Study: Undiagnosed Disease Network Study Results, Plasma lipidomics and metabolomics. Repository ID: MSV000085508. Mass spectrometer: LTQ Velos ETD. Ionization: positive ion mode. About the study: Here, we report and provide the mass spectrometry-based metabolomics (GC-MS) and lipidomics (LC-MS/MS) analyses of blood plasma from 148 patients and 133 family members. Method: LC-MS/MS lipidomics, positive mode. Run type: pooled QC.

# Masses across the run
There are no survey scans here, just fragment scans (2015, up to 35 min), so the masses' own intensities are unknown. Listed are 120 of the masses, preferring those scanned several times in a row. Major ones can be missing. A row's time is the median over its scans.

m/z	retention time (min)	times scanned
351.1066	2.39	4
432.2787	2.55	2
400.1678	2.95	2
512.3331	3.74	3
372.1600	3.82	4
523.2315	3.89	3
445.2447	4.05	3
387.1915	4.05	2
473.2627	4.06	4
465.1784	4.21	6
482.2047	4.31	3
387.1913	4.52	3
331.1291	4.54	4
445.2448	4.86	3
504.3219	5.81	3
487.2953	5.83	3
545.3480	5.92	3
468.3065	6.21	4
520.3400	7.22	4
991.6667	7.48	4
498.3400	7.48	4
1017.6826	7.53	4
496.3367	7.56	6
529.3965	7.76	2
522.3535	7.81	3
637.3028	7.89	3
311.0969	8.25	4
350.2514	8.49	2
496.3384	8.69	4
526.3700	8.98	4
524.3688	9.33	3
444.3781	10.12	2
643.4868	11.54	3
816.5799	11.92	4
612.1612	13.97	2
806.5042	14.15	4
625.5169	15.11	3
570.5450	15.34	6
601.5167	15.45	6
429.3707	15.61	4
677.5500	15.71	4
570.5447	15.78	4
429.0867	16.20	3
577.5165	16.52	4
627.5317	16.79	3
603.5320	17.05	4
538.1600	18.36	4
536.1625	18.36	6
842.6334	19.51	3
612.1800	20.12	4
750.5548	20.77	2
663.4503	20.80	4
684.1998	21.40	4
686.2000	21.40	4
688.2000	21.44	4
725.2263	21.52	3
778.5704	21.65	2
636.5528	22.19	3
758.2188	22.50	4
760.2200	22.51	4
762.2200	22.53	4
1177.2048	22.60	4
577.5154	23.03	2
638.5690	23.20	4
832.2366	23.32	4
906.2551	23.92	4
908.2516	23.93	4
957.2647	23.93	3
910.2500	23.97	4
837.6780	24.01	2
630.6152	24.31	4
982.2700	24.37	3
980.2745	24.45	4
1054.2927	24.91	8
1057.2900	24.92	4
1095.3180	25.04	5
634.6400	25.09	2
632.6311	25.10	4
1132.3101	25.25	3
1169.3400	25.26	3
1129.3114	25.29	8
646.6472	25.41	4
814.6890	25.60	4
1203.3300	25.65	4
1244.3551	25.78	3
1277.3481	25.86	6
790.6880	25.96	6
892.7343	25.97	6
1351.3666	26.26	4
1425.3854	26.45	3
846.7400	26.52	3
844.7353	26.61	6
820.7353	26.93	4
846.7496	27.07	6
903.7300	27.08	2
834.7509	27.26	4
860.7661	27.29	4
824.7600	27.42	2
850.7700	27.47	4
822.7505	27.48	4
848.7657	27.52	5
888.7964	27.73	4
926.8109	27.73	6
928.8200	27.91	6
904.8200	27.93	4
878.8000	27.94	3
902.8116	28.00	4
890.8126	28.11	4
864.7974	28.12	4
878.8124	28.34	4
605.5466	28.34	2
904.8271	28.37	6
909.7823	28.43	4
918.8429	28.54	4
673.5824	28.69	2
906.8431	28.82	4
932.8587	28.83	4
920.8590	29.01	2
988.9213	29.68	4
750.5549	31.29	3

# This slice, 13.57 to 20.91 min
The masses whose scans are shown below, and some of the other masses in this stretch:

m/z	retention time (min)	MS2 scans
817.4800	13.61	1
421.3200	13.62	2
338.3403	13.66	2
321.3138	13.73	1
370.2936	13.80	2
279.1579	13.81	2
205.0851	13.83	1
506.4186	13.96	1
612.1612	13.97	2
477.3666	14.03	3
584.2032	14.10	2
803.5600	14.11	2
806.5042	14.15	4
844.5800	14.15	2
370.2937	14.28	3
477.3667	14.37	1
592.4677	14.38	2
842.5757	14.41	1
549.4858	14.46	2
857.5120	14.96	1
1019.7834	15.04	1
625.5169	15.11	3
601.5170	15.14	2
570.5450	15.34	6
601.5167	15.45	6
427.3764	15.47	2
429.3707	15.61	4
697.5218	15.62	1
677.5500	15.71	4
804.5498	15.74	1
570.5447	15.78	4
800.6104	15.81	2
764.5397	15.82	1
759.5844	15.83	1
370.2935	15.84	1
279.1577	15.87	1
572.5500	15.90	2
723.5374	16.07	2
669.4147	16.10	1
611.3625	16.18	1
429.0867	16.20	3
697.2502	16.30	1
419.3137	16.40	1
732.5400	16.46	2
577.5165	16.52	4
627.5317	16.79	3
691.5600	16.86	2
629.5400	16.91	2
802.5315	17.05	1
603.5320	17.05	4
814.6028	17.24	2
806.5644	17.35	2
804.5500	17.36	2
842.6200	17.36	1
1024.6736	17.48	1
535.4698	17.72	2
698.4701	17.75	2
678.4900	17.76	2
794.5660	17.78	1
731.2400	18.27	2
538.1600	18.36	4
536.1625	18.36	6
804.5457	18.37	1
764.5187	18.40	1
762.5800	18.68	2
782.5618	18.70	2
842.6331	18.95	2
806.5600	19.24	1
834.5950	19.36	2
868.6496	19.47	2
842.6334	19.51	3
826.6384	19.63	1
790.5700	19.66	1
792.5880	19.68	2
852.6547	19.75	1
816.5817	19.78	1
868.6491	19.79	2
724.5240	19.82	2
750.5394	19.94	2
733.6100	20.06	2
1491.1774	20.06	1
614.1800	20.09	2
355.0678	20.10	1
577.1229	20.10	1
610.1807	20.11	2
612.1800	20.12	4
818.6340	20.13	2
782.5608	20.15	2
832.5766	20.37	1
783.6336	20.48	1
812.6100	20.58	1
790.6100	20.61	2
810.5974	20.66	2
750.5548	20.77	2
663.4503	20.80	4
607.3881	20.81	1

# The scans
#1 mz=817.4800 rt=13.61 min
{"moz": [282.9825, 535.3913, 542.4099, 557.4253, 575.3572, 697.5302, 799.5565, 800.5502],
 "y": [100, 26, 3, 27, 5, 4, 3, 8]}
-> C40H75NaO13P+; most likely C40H75O13P as [M+Na]+. No structure assigned. (p = 0.87). Likely class: Glycerophospholipids. A better scan would help confirm this.
Peak formulas, by exact mass:
  m/z 282.9825 C5H9NaO10P+
  m/z 535.3913 C32H56O4P+

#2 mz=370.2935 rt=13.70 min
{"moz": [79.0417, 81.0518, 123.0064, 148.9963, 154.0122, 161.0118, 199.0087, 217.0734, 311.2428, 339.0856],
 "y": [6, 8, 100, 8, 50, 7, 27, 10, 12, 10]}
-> Tentative composition C21H40NO4+. A better scan would help confirm this.

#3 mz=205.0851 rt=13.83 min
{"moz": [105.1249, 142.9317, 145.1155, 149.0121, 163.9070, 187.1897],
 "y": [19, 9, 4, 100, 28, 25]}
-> The ion is C12H13O3+. A better scan would help confirm this. Much of the strong signal is not assigned to this ion.

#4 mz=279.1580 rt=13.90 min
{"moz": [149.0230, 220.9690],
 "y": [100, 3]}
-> C16H23O4+; most likely C16H22O4 as [M+H]+. No structure assigned. (p = 0.96). Likely class: Benzene and substituted derivatives.
Peak formulas, by exact mass:
  m/z 149.0230 C8H5O3+ loss of C8H18O

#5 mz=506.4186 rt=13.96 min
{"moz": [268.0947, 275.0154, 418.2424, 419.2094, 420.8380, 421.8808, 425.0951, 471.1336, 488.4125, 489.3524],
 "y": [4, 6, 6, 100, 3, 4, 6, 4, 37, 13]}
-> Tentative composition C31H56NO4+. Much of the strong signal is not assigned to this ion.

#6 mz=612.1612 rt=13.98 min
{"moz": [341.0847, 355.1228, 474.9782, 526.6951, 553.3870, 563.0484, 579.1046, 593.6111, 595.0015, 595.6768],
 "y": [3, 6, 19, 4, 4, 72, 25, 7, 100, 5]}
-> Likely siloxane background ion. A better scan would help confirm this. (p = 0.93)

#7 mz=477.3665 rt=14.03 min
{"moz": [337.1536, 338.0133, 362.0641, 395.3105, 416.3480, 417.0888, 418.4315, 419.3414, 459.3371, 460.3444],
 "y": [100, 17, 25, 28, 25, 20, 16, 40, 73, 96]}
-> Tentative composition C28H49N2O4+.

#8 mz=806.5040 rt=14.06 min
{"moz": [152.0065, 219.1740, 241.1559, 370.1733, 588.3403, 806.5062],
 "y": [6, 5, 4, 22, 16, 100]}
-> Tentatively CC(C)Cc1cc(Cn2c(=O)n(Cc3cc(CC(C)C)c(O)c(C(C)(C)C)c3)c(=O)n(Cc3cc(CC(C)C)c(O)c(C(C)(C)C)c3)c2=O)cc(C(C)(C)C)c1O or a related isomer (C48H69N3O6, [M+Na]+). (p = 0.51). Likely class: Benzene and substituted derivatives.
Peak formulas, by exact mass:
  m/z 152.0065 C3H3N3NaO3+
  m/z 219.1740 C15H23O+
  m/z 241.1559 C15H22NaO+
  m/z 370.1733 C18H25N3NaO4+
  m/z 806.5062 C48H69N3NaO6+ precursor

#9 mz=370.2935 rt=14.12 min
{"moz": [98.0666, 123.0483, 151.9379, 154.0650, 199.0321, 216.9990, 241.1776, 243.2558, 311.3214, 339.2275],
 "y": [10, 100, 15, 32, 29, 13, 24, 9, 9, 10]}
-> Tentative composition C21H40NO4+.

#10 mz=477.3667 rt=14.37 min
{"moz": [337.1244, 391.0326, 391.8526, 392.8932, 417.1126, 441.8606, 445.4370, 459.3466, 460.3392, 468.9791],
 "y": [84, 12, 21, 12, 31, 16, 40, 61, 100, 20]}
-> Tentative composition C28H49N2O4+. Much of the strong signal is not assigned to this ion.

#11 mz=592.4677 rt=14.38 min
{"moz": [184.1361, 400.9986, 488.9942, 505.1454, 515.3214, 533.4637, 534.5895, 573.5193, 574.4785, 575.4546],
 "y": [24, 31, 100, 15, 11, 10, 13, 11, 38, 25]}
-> The ion is C32H67NO6P+. A better scan would help confirm this. Much of the strong signal is not assigned to this ion.

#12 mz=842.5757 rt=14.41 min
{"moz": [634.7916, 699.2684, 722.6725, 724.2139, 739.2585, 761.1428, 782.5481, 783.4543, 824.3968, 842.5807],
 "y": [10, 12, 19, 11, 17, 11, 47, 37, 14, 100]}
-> Tentative composition C50H76N5O6+. Another ion of the same compound would help confirm this.

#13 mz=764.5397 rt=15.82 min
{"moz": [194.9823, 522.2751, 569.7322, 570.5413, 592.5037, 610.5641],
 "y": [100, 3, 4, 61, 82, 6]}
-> Tentative composition C40H79NO10P+. (p = 0.73). Likely class: Glycerophospholipids.
Peak formulas, by exact mass:
  m/z 570.5413 C35H72NO4+ loss of C5H7O6P
  m/z 592.5037 C33H71NO5P+ loss of C7H8O5

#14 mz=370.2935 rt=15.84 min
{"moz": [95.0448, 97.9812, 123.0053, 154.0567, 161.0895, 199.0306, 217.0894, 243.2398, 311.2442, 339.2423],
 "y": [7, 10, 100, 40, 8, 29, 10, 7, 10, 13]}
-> Tentative composition C21H40NO4+. Much of the strong signal is not assigned to this ion.

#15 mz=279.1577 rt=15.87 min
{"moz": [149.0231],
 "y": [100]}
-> C16H23O4+; most likely C16H22O4 as [M+H]+. No structure assigned. (p = 0.77). Likely class: Benzene and substituted derivatives.
Ranked candidates for C16H22O4 [M+H]+:
  Dibutyl phthalate, CCCCOC(=O)c1ccccc1C(=O)OCCCC 0.27
  Diisobutyl phthalate, CC(C)COC(=O)c1ccccc1C(=O)OCC(C)C 0.06
  Octyl hydrogen phthalate, CCCCCCCCOC(=O)c1ccccc1C(=O)O 0.05
  not listed 0.62
Peak formulas, by exact mass:
  m/z 149.0231 C8H5O3+ loss of C8H18O

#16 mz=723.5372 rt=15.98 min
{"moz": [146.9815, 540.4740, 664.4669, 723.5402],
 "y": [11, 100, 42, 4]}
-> Tentatively the lipid SM 34:2;O2 (C39H77N2O6P, [M+Na]+). (p = 0.55).
Peak formulas, by exact mass:
  m/z 146.9815 C2H5NaO4P+
  m/z 664.4669 C36H68NNaO6P+ loss of C3H9N
  m/z 723.5402 C39H77N2NaO6P+ precursor

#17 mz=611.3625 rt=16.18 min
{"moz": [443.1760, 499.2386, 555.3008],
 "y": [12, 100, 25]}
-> Tentative composition C40H52O3P+. (p = 0.66). Likely class: Benzene and substituted derivatives.
Ranked candidates for C40H51O3P [M+H]+:
  CC(C)(C)c1ccc(OP(Oc2ccc(-c3ccccc3)cc2)Oc2ccc(C(C)(C)C)cc2C(C)(C)C)c(C(C)(C)C)c1 (in silico) 0.10
  not listed 0.90
Peak formulas, by exact mass:
  m/z 443.1760 C28H28O3P+ loss of C12H24
  m/z 499.2386 C32H36O3P+ loss of C8H16
  m/z 555.3008 C36H44O3P+ loss of C4H8

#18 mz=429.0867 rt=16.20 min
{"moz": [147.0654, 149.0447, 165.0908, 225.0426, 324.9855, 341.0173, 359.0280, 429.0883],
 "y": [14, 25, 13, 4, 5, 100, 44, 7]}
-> Likely siloxane background ion. (p = 0.95)

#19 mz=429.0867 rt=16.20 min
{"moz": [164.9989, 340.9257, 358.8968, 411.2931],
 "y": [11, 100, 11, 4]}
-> Likely siloxane background ion. A better scan would help confirm this. (p = 0.93)

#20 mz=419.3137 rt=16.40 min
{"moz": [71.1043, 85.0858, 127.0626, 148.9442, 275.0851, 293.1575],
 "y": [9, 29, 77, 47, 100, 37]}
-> The ion is C26H43O4+. A better scan would help confirm this. Much of the strong signal is not assigned to this ion.

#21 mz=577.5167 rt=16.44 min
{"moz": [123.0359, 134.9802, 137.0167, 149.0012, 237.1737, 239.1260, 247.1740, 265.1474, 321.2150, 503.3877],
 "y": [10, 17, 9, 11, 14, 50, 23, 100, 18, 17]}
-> The ion is C37H69O4+. A better scan would help confirm this.

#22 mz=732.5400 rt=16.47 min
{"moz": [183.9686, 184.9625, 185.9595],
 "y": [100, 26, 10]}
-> Tentative composition C40H77NO8P+. What was isolated is the M+2 isotope of that ion.

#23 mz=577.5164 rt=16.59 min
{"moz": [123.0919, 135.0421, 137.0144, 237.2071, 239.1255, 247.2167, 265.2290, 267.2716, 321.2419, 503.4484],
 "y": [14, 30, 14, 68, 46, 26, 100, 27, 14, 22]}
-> The ion is C37H69O4+. A better scan would help confirm this.

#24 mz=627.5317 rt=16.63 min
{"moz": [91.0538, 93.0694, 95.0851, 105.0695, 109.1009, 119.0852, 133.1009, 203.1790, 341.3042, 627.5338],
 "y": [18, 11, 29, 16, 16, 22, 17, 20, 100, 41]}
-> Tentative composition C41H71O4+.
Peak formulas, by exact mass:
  m/z 91.0538 C7H7+
  m/z 93.0694 C7H9+
  m/z 95.0851 C7H11+
  m/z 105.0695 C8H9+
  m/z 109.1009 C8H13+
  m/z 119.0852 C9H11+
  m/z 133.1009 C10H13+
  m/z 203.1790 C15H23+
  m/z 341.3042 C21H41O3+
  m/z 627.5338 C41H71O4+ precursor

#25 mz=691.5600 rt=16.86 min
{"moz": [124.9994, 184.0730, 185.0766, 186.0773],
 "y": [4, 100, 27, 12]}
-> Likely inorganic or metal-containing ion. A better scan would help confirm this. (p = 0.78)

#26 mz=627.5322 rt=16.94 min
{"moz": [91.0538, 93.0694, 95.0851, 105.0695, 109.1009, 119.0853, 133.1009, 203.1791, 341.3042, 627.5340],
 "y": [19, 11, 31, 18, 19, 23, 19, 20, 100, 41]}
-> Tentative composition C41H71O4+.
Peak formulas, by exact mass:
  m/z 91.0538 C7H7+
  m/z 93.0694 C7H9+
  m/z 95.0851 C7H11+
  m/z 105.0695 C8H9+
  m/z 109.1009 C8H13+
  m/z 119.0853 C9H11+
  m/z 133.1009 C10H13+
  m/z 203.1791 C15H23+
  m/z 341.3042 C21H41O3+
  m/z 627.5340 C41H71O4+ precursor

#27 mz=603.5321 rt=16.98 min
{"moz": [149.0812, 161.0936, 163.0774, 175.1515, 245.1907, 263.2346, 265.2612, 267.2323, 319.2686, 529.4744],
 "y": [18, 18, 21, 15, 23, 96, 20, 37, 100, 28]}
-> Tentative composition C39H71O4+.

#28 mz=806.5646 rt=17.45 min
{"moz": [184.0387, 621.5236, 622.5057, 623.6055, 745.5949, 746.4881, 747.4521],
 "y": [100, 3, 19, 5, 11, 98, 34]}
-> Probably PC 38:6, C46H80NO8P, as [M+H]+. (p = 0.81).
Peak formulas, by exact mass:
  m/z 184.0387 C11H6NO2+
  m/z 622.5057 C38H71O4P+•
  m/z 746.4881 C43H71O8P+•

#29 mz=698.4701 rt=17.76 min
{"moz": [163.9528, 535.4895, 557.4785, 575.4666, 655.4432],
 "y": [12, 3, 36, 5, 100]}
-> The ion is C36H70NNaO8P+. A better scan would help confirm this. Much of the strong signal is not assigned to this ion.

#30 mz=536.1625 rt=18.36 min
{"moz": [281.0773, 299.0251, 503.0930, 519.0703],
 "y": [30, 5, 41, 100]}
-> Likely siloxane background ion. A better scan would help confirm this. (p = 0.93)

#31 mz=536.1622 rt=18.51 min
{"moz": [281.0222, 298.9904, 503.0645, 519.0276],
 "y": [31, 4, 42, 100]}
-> Likely siloxane background ion. A better scan would help confirm this. (p = 0.93)

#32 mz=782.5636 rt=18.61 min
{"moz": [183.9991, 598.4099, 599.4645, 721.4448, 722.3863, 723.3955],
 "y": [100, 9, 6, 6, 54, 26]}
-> Probably PC 36:4, C44H80NO8P, as [M+H]+. (p = 0.81).
Peak formulas, by exact mass:
  m/z 183.9991 C3H7NO6P+

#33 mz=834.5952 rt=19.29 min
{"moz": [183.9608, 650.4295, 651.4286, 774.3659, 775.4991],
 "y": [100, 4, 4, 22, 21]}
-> Tentative composition C48H85NO8P+. A better scan would help confirm this. Much of the strong signal is not assigned to this ion.

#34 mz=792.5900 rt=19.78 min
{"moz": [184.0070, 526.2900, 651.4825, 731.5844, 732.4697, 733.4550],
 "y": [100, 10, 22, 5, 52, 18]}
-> Tentative composition C46H83NO7P+. (p = 0.61).
Peak formulas, by exact mass:
  m/z 526.2900 C27H45NO7P+

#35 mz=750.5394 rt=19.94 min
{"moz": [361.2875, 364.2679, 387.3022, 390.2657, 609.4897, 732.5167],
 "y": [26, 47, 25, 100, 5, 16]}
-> Tentative composition C43H77NO7P+. (p = 0.80).
Peak formulas, by exact mass:
  m/z 361.2875 C27H37+

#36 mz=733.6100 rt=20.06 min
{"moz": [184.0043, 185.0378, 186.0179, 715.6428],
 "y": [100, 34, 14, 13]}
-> Tentative composition C41H84N2O6P+. What was isolated is the M+2 isotope of that ion.

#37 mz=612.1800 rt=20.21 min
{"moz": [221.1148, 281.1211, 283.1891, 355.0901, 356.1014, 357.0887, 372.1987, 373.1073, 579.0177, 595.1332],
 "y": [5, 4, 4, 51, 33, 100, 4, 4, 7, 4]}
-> Ranked ion formulas (unconfirmed): C29H30N3O12+ 0.12.

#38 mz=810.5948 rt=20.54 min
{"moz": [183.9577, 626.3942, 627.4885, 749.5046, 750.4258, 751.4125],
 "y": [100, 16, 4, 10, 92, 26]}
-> Tentative composition C46H85NO8P+. Much of the strong signal is not assigned to this ion.

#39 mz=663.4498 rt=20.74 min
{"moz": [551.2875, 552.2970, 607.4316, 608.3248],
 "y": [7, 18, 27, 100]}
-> The ion is C42H64O4P+. A better scan would help confirm this. Much of the strong signal is not assigned to this ion.

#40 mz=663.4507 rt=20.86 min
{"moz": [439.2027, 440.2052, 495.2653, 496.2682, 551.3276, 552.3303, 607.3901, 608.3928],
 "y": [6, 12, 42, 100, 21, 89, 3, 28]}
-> Likely Tris(2,4-di-tert-butylphenyl)phosphate, CC(C)(C)c1ccc(OP(=O)(Oc2ccc(C(C)(C)C)cc2C(C)(C)C)Oc2ccc(C(C)(C)C)cc2C(C)(C)C)c(C(C)(C)C)c1 (C42H63O4P, [M+H]+). Much of the strong signal is not assigned to this ion.

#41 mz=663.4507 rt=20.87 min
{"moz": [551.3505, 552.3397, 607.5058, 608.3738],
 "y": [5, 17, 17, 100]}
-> The ion is C42H64O4P+. A better scan would help confirm this. Much of the strong signal is not assigned to this ion.

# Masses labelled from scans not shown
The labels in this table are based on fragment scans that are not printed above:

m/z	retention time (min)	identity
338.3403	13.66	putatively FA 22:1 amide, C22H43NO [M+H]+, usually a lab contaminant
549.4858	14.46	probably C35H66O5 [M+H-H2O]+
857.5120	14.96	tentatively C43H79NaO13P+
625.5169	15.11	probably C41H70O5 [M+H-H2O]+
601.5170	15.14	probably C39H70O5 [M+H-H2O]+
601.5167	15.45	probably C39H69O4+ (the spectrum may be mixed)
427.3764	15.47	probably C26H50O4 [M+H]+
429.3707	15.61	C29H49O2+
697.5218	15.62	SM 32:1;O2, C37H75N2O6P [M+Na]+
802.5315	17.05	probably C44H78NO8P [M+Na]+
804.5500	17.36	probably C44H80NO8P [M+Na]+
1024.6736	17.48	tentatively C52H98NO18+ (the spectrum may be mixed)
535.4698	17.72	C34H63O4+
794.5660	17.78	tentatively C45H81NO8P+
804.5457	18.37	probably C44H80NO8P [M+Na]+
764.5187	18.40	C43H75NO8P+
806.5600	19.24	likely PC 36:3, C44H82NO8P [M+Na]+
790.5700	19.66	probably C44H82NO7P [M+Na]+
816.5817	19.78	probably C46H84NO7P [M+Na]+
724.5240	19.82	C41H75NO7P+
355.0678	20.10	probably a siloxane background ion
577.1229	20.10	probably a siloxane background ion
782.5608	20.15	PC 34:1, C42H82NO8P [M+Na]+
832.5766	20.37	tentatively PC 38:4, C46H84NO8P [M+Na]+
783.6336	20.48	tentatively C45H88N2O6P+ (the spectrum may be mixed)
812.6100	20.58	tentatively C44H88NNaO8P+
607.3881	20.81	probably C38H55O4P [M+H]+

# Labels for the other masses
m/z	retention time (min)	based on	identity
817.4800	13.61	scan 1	probably C40H75O13P [M+Na]+
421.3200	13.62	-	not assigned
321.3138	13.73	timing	probably [M+H-NH3]+ of the molecule that gives 338.3403 (putatively FA 22:1 amide), usually a lab contaminant
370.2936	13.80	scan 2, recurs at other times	tentatively C21H40NO4+ (perhaps background, or a peak's tail)
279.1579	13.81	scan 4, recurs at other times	probably C16H22O4 [M+H]+ (perhaps background, or a peak's tail)
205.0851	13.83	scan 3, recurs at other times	probably C12H13O3+ (the spectrum may be mixed) (perhaps background, or a peak's tail)
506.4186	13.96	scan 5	tentatively C31H56NO4+ (the spectrum may be mixed)
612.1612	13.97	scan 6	probably a siloxane background ion
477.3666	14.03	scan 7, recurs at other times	tentatively C28H49N2O4+ (perhaps background, or a peak's tail)
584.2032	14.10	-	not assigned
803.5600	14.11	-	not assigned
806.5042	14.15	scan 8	tentatively CC(C)Cc1cc(Cn2c(=O)n(Cc3cc(CC(C)C)c(O)c(C(C)(C)C)c3)c(=O)n(Cc3cc(CC(C)C)c(O)c(C(C)(C)C)c3)c2=O)cc(C(C)(C)C)c1O or an isomer, C48H69N3O6 [M+Na]+, usually a lab contaminant
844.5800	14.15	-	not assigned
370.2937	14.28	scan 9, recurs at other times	tentatively C21H40NO4+ (perhaps background, or a peak's tail)
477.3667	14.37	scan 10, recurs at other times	tentatively C28H49N2O4+ (the spectrum may be mixed) (perhaps background, or a peak's tail)
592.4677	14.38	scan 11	probably C32H67NO6P+ (the spectrum may be mixed)
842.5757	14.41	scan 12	tentatively C50H76N5O6+
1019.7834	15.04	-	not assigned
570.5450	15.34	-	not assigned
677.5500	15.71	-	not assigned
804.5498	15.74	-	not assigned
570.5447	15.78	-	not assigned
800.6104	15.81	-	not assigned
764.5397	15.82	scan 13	tentatively C40H79NO10P+
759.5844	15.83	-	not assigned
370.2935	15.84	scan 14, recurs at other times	tentatively C21H40NO4+ (the spectrum may be mixed) (perhaps background, or a peak's tail)
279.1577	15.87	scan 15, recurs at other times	probably C16H22O4 [M+H]+ (perhaps background, or a peak's tail)
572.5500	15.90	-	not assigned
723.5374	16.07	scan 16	tentatively SM 34:2;O2, C39H77N2O6P [M+Na]+
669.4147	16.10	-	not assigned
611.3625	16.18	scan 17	tentatively C40H52O3P+
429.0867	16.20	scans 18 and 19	probably a siloxane background ion
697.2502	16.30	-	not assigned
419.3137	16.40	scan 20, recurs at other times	probably C26H43O4+ (the spectrum may be mixed) (perhaps background, or a peak's tail)
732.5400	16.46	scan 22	perhaps an isotope peak of C40H77NO8P+
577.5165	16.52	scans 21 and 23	probably C37H69O4+
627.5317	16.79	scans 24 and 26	tentatively C41H71O4+
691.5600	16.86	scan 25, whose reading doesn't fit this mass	not assigned
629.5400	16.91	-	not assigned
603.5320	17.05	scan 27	tentatively C39H71O4+
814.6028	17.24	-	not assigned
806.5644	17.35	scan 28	likely PC 38:6, C46H80NO8P [M+H]+
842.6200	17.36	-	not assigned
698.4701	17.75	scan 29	probably C36H70NNaO8P+ (the spectrum may be mixed)
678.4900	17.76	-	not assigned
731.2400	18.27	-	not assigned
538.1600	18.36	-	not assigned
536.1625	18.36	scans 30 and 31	probably a siloxane background ion
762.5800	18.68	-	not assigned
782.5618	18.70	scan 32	likely PC 36:4, C44H80NO8P [M+H]+
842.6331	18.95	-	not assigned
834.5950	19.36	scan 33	tentatively C48H85NO8P+ (the spectrum may be mixed)
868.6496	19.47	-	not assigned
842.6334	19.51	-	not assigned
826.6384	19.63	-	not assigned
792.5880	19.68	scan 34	tentatively C46H83NO7P+
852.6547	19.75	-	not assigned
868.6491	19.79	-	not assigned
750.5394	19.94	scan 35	tentatively C43H77NO7P+
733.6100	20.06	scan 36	perhaps an isotope peak of C41H84N2O6P+
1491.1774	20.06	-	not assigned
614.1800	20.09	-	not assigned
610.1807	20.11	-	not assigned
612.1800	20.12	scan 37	not assigned
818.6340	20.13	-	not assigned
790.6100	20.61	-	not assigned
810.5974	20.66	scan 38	tentatively C46H85NO8P+ (the spectrum may be mixed)
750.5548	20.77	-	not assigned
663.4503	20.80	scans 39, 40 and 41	likely Tris(2,4-di-tert-butylphenyl)phosphate, C42H63O4P [M+H]+ (the spectrum may be mixed), usually a lab contaminant

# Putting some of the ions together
- At 13.66 min, 2 masses probably come from one molecule, putatively FA 22:1 amide (C22H43NO), usually a lab contaminant: 338.3403 [M+H]+ and 321.3138 [M+H-NH3]+.